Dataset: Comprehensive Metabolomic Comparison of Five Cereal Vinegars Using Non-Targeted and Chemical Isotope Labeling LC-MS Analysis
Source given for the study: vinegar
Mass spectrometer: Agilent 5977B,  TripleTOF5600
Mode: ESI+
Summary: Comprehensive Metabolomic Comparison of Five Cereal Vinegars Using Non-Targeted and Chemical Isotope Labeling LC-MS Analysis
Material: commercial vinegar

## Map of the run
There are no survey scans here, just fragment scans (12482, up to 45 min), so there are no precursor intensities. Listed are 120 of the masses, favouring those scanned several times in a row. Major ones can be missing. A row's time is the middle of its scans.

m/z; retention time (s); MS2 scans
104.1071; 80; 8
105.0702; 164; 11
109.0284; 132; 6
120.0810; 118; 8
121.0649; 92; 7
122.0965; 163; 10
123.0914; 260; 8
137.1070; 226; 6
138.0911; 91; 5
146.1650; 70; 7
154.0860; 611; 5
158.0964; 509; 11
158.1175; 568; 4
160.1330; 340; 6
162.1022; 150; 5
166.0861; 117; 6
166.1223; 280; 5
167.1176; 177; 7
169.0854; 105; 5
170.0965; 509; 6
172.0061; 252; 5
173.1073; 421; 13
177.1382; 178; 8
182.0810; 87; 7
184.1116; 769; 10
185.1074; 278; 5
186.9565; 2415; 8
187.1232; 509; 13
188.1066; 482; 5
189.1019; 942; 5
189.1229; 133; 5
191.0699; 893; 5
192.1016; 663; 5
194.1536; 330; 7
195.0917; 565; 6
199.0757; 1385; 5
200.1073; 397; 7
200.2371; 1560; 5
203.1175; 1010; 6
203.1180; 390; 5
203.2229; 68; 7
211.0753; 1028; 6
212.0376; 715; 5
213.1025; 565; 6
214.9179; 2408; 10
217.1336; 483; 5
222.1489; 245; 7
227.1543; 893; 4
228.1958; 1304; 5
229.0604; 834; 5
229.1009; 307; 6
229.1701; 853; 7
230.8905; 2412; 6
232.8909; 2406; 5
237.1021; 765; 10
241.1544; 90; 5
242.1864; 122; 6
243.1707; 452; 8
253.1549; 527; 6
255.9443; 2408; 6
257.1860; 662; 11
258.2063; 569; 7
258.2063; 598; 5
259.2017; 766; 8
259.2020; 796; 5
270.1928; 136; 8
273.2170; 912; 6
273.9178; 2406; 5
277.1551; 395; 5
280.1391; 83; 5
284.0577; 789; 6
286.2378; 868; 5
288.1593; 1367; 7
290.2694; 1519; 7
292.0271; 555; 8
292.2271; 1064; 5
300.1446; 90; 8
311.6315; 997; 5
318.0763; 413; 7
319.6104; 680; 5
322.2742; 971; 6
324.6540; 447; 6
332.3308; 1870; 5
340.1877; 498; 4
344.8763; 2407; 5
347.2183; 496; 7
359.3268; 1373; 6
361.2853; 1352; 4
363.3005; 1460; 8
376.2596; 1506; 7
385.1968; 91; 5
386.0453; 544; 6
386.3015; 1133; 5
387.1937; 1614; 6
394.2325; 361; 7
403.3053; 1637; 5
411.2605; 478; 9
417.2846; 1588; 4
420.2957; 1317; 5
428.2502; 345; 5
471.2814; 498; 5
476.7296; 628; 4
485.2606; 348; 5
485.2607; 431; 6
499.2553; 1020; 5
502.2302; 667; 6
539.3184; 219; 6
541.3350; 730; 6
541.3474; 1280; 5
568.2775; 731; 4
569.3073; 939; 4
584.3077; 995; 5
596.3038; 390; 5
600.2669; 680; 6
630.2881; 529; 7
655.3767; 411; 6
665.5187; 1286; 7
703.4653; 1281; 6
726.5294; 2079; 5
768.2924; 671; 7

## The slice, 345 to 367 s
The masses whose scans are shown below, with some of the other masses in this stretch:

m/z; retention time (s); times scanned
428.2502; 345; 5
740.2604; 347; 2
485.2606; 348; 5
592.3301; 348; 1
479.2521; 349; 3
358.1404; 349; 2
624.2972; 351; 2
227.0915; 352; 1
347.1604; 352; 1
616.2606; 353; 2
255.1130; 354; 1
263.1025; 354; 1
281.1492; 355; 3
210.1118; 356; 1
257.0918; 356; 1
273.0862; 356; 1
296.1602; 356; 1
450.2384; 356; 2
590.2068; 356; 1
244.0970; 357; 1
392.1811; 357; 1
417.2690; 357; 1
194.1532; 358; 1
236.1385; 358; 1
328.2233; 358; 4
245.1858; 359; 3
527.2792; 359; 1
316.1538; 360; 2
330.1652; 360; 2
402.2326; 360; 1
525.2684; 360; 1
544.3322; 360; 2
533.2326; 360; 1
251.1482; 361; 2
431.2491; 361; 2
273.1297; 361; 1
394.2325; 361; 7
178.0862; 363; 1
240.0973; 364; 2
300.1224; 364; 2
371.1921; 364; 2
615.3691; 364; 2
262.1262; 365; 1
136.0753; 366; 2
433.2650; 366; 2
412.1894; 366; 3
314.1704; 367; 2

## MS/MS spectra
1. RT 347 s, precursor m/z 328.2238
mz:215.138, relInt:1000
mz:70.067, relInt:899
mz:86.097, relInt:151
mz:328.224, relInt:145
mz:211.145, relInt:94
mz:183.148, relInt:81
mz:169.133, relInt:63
Likely formula C16H29N3O4 ([M+H]+, ion C16H30N3O4+). Confidence 0.99.
Structure candidates for C16H29N3O4 [M+H]+, most likely first:
0.28 Ile-Pro-Val, CCC(C)C(N)C(=O)N1CCCC1C(=O)NC(C(=O)O)C(C)C
0.10 Leu-Pro-Val, CC(C)CC(N)C(=O)N1CCCC1C(=O)NC(C(=O)O)C(C)C
0.03 CCC(C)C(NC(=O)C1CCCN1C(=O)C(N)C(C)C)C(=O)O
0.59 none of these
Peak formulas, by exact mass:
86.097 = C5H12N+
211.145 = C11H19N2O2+
215.138 = C10H19N2O3+
328.224 = C16H30N3O4+ (precursor)

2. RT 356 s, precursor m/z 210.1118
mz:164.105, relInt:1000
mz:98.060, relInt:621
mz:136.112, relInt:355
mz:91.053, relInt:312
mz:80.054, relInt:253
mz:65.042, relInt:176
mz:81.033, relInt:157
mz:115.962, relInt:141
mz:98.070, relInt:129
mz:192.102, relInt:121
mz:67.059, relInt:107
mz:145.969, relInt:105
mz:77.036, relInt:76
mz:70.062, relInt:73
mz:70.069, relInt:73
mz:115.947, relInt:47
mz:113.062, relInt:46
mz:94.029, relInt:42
Tentative composition C11H16NO3+. This spectrum alone may not be enough to confirm it.

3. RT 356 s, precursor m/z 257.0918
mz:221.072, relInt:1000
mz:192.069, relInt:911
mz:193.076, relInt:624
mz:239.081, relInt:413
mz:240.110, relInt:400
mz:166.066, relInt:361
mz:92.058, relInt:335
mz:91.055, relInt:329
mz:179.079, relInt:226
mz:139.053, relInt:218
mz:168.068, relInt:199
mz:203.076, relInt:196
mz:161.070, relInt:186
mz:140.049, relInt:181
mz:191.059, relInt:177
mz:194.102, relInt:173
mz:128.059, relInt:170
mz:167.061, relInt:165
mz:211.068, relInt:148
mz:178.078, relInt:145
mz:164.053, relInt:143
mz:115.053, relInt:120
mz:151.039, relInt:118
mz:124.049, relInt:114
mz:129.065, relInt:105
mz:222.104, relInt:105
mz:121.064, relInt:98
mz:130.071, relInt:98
Best formula C14H12N2O3 as [M+H]+; not identified further.
Peak formulas, by exact mass:
91.055 = C7H7+
121.064 = C8H9O+
140.049 = C10H6N+
151.039 = C8H7O3+
166.066 = C12H8N+ (loss of C2H5NO3)
167.061 = C11H7N2+ (loss of C3H6O3)
168.068 = C11H8N2+•
191.059 = C10H9NO3+•
192.069 = C13H8N2+•
193.076 = C13H9N2+ (loss of CH2O2 + H2O)
221.072 = C14H9N2O+ (loss of 2 H2O)
239.081 = C14H11N2O2+ (loss of H2O)

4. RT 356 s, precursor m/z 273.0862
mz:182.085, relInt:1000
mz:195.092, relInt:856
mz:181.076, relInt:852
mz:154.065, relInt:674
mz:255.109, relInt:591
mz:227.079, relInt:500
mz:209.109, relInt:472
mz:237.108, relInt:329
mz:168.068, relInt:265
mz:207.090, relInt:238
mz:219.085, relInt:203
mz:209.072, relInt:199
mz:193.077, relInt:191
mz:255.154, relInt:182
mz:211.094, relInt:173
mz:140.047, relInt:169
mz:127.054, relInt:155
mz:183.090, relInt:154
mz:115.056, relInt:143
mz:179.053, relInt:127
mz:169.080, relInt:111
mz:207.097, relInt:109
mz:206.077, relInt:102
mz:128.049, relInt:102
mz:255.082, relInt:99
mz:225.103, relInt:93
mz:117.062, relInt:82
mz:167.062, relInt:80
Likely formula C14H12N2O4 ([M+H]+, ion C14H13N2O4+). Confidence 0.91.
Structure candidates for C14H12N2O4 [M+H]+, most likely first:
0.18 Nc1ccc(-c2ccc(N)c(C(=O)O)c2)cc1C(=O)O
0.04 dichotomine B, O=C(O)c1cc2c([nH]c3ccccc32)c(C(O)CO)n1
0.78 none of these
Peak formulas, by exact mass:
127.054 = C10H7+
140.047 = C7H8O3+•
154.065 = C11H8N+
167.062 = C11H7N2+
168.068 = C11H8N2+•
181.076 = C12H9N2+ (loss of C2H4O4)
182.085 = C12H10N2+•
193.077 = C13H9N2+ (loss of CH4O4)
195.092 = C13H11N2+ (loss of CH2O4)
209.072 = C13H9N2O+ (loss of CH2O2 + H2O)

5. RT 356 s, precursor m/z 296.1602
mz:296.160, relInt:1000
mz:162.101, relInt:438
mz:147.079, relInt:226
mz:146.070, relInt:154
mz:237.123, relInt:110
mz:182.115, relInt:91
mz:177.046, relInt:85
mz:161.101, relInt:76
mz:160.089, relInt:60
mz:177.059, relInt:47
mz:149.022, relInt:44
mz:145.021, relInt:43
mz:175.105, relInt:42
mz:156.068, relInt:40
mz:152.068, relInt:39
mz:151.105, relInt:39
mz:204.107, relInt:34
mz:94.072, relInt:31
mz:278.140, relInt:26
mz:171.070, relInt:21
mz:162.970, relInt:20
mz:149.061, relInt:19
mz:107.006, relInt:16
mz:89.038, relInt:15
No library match. Ranked ion formulas (unconfirmed): C14H22N3O4+ 0.26.

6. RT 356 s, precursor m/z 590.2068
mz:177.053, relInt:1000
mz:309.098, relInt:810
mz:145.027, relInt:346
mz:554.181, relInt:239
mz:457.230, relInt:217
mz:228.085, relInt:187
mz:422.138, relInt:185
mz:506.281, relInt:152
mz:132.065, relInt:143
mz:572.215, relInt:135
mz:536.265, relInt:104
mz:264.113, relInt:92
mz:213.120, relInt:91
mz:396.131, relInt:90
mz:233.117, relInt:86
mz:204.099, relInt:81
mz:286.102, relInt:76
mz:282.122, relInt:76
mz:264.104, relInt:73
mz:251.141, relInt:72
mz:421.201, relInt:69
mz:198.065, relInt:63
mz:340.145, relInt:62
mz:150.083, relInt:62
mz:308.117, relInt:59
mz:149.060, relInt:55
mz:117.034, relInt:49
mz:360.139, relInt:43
Tentative composition C25H36NO15+.

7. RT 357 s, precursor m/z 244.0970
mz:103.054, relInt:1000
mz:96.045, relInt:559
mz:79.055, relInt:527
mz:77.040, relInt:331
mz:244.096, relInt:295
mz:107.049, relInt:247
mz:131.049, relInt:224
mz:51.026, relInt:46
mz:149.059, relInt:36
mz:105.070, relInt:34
Likely formula C14H13NO3 ([M+H]+, ion C14H14NO3+). Confidence 0.87.
Peak formulas, by exact mass:
77.040 = C6H5+
79.055 = C6H7+
96.045 = C5H6NO+
103.054 = C8H7+
107.049 = C7H7O+
131.049 = C9H7O+
244.096 = C14H14NO3+ (precursor)

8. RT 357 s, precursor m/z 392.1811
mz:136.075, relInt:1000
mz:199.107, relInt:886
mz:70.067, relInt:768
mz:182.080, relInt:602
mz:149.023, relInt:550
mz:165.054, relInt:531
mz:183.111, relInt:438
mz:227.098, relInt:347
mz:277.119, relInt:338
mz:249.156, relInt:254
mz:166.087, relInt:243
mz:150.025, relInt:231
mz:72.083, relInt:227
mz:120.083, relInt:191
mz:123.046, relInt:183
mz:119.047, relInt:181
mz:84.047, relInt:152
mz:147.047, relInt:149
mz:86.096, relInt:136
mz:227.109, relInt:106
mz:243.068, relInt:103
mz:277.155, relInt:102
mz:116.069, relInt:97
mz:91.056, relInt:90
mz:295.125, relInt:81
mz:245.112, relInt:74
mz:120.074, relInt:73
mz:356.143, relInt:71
Composition C19H26N3O6+; not identified further. Confidence 0.91.
Peak formulas, by exact mass:
86.096 = C5H12N+
91.056 = C7H7+
136.075 = C8H10NO+
149.023 = C8H5O3+
165.054 = C9H9O3+
166.087 = C9H12NO2+
182.080 = C9H12NO3+
199.107 = C9H15N2O3+
243.068 = C17H9NO+•
245.112 = C10H17N2O5+
277.119 = C14H17N2O4+
277.155 = C15H21N2O3+

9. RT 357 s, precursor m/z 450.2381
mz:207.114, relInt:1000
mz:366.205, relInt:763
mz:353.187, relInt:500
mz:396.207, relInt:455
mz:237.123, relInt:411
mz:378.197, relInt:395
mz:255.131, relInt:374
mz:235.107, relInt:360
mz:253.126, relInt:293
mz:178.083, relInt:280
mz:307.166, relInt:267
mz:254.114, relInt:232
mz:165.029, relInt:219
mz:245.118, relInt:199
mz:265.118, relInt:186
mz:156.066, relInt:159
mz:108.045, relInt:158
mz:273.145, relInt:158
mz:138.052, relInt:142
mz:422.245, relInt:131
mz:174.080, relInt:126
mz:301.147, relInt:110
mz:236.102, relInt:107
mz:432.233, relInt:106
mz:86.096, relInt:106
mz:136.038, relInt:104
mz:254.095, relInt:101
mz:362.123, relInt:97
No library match. No formula scored well. Precursor loses CO to 422.245, 3 H2O to 396.207. By mass alone: 156.066 C7H10NO3+, 108.045 C6H6NO+, 86.096 C5H12N+.

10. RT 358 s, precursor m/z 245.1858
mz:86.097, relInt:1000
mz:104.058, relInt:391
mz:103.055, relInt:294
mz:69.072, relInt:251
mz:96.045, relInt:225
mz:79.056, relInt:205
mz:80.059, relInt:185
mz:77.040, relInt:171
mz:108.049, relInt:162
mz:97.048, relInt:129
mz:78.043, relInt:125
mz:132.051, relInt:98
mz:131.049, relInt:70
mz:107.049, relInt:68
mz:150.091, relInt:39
Tentative composition C12H25N2O3+. Confidence 0.57. Likely class: Carboxylic acids and derivatives. May be an in-source fragment.
Peak formulas, by exact mass:
77.040 = C6H5+
86.097 = C5H12N+
96.045 = C5H6NO+
103.055 = C8H7+
107.049 = C7H7O+
131.049 = C9H7O+

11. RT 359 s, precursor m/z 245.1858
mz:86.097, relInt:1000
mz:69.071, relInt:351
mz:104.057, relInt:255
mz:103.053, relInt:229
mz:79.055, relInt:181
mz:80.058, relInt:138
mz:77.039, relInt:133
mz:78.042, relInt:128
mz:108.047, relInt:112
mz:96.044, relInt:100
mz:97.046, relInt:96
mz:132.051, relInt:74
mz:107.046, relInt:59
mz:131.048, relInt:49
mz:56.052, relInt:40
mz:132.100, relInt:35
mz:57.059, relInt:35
Likely formula C12H24N2O3 ([M+H]+, ion C12H25N2O3+). Confidence 0.78. Likely class: Carboxylic acids and derivatives. A better scan would help confirm this.
Structure candidates for C12H24N2O3 [M+H]+, most likely first:
0.04 H-Leu-Ile-OH, CCC(C)C(NC(=O)C(N)CC(C)C)C(=O)O
0.03 Leucylleucine, CC(C)CC(N)C(=O)NC(CC(C)C)C(=O)O
0.03 H-Ile-Leu-OH, CCC(C)C(N)C(=O)NC(CC(C)C)C(=O)O
0.90 none of these
Peak formulas, by exact mass:
77.039 = C6H5+
79.055 = C6H7+
86.097 = C5H12N+
96.044 = C5H6NO+
107.046 = C2H7N2O3+

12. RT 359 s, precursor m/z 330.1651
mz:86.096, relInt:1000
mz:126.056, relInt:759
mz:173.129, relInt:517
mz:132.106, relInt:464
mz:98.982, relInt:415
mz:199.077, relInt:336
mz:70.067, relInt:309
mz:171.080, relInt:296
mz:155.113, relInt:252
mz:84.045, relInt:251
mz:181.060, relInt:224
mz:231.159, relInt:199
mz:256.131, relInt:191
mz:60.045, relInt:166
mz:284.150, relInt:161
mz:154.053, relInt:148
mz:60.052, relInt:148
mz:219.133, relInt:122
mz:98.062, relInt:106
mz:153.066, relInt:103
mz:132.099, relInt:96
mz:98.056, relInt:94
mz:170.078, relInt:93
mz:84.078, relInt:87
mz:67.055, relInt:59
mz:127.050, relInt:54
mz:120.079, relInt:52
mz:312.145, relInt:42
Tentative composition C14H24N3O6+. Confidence 0.59.
Peak formulas, by exact mass:
60.045 = C2H6NO+
67.055 = C5H7+
84.045 = C4H6NO+
86.096 = C5H12N+
126.056 = C6H8NO2+
127.050 = C5H7N2O2+
153.066 = C7H9N2O2+
154.053 = C10H6N2+•
170.078 = C3H12N3O5+
171.080 = C12H11O+
173.129 = C8H17N2O2+
199.077 = C13H11O2+
219.133 = C9H19N2O4+
256.131 = C11H18N3O4+ (loss of C3H6O2)

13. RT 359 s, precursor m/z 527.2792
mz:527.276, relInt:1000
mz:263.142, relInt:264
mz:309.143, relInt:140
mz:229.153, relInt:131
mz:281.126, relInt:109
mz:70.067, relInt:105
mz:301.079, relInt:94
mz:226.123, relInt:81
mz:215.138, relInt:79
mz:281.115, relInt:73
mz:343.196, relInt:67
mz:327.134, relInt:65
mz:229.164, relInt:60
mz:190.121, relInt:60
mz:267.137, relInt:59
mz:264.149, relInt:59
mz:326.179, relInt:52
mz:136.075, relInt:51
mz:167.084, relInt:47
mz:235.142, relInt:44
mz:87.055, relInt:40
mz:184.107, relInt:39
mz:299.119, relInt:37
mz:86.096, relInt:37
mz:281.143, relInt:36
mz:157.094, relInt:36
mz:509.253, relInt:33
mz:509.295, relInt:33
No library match. No formula scored well. By mass alone: 87.055 C3H7N2O+, 86.096 C5H12N+.

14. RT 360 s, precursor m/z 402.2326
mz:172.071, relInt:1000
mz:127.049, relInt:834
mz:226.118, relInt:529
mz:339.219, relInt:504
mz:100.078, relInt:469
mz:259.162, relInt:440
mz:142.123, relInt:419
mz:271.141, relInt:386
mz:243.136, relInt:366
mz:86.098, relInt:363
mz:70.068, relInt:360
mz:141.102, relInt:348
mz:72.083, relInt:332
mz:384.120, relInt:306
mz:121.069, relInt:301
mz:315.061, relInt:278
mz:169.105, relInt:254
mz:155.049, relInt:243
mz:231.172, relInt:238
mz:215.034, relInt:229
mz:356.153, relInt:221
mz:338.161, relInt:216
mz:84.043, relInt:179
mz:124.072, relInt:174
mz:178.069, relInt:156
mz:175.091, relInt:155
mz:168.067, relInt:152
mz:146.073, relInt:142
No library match. No formula scored well. By mass alone: 86.098 C5H12N+.

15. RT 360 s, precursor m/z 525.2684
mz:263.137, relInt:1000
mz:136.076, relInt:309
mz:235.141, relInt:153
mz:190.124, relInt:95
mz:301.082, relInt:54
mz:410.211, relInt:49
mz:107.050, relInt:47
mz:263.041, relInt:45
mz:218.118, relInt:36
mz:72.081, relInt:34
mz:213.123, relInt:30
Composition C28H37N4O6+; not identified further. Confidence 1.00. Likely class: Carboxylic acids and derivatives.
Peak formulas, by exact mass:
107.050 = C7H7O+
136.076 = C8H10NO+
190.124 = C12H16NO+
235.141 = C8H19N4O4+
263.041 = C10H7N4O5+
263.137 = C9H19N4O5+
301.082 = C15H13N2O5+
410.211 = C23H28N3O4+

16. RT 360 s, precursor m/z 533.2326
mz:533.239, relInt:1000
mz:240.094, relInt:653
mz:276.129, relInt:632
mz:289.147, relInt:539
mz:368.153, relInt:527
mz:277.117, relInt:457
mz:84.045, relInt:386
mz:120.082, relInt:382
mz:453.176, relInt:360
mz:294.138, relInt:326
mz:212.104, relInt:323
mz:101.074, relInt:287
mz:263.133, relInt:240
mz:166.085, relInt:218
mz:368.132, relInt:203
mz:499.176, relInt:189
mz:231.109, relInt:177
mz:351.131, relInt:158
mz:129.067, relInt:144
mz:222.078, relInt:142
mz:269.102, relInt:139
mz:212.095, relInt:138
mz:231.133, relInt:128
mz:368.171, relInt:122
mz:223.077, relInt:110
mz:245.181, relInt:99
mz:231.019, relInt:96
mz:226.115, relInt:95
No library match. No formula scored well. By mass alone: 120.082 C8H10N+, 84.045 C4H6NO+.

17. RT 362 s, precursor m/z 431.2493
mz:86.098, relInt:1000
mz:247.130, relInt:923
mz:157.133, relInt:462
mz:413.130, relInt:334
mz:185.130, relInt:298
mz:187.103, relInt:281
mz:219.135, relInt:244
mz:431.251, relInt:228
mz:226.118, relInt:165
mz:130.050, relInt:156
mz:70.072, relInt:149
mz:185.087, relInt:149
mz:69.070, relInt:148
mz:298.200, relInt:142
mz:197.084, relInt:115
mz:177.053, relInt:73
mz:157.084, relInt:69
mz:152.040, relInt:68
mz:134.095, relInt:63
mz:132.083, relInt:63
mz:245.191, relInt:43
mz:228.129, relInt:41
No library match. No formula scored well. By mass alone: 130.050 C5H8NO3+, 69.070 C5H9+.

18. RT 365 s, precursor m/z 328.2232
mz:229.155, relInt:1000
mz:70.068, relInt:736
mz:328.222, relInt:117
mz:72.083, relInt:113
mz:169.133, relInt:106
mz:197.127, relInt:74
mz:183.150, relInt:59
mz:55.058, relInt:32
Likely formula C16H29N3O4 ([M+H]+, ion C16H30N3O4+). A better scan would help confirm this. Confidence 0.77.
Structure candidates for C16H29N3O4 [M+H]+, most likely first:
0.20 Ile-Pro-Val, CCC(C)C(N)C(=O)N1CCCC1C(=O)NC(C(=O)O)C(C)C
0.07 Leu-Pro-Val, CC(C)CC(N)C(=O)N1CCCC1C(=O)NC(C(=O)O)C(C)C
0.03 CCC(C)C(NC(=O)C1CCCN1C(=O)C(N)C(C)C)C(=O)O
0.70 none of these
Peak formulas, by exact mass:
183.150 = C10H19N2O+
229.155 = C11H21N2O3+ (loss of C5H9NO)
328.222 = C16H30N3O4+ (precursor)

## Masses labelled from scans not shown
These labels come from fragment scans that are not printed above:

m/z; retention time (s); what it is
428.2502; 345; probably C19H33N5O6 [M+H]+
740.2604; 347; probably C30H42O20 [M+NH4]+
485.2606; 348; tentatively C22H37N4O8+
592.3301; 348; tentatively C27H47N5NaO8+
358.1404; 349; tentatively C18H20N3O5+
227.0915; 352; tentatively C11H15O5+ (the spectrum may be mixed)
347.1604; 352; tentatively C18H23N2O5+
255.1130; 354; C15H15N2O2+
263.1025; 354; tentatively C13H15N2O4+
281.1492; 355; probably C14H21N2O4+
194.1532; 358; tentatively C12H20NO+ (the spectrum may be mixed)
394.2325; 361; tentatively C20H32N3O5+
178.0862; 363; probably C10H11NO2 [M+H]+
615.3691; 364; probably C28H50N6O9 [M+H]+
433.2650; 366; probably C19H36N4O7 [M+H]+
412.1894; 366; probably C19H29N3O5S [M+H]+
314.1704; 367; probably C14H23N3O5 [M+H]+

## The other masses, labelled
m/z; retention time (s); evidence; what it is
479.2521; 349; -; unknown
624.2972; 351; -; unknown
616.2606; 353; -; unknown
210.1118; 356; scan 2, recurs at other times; tentatively C11H16NO3+ (perhaps background, or a peak's tail)
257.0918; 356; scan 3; probably C14H12N2O3 [M+H]+
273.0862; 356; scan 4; probably C14H12N2O4 [M+H]+
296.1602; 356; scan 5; unknown
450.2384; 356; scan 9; unknown
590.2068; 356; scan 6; tentatively C25H36NO15+
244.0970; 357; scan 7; probably C14H13NO3 [M+H]+
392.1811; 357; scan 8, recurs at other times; C19H26N3O6+ (perhaps background, or a peak's tail)
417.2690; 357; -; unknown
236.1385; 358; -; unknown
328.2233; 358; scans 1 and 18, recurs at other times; probably C16H29N3O4 [M+H]+ (perhaps background, or a peak's tail)
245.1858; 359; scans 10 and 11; probably C12H24N2O3 [M+H]+
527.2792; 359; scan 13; unknown
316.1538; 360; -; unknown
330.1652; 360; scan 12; tentatively C14H24N3O6+
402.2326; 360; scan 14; unknown
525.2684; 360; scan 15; C28H37N4O6+
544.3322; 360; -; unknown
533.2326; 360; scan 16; unknown
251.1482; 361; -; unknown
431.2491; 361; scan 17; unknown
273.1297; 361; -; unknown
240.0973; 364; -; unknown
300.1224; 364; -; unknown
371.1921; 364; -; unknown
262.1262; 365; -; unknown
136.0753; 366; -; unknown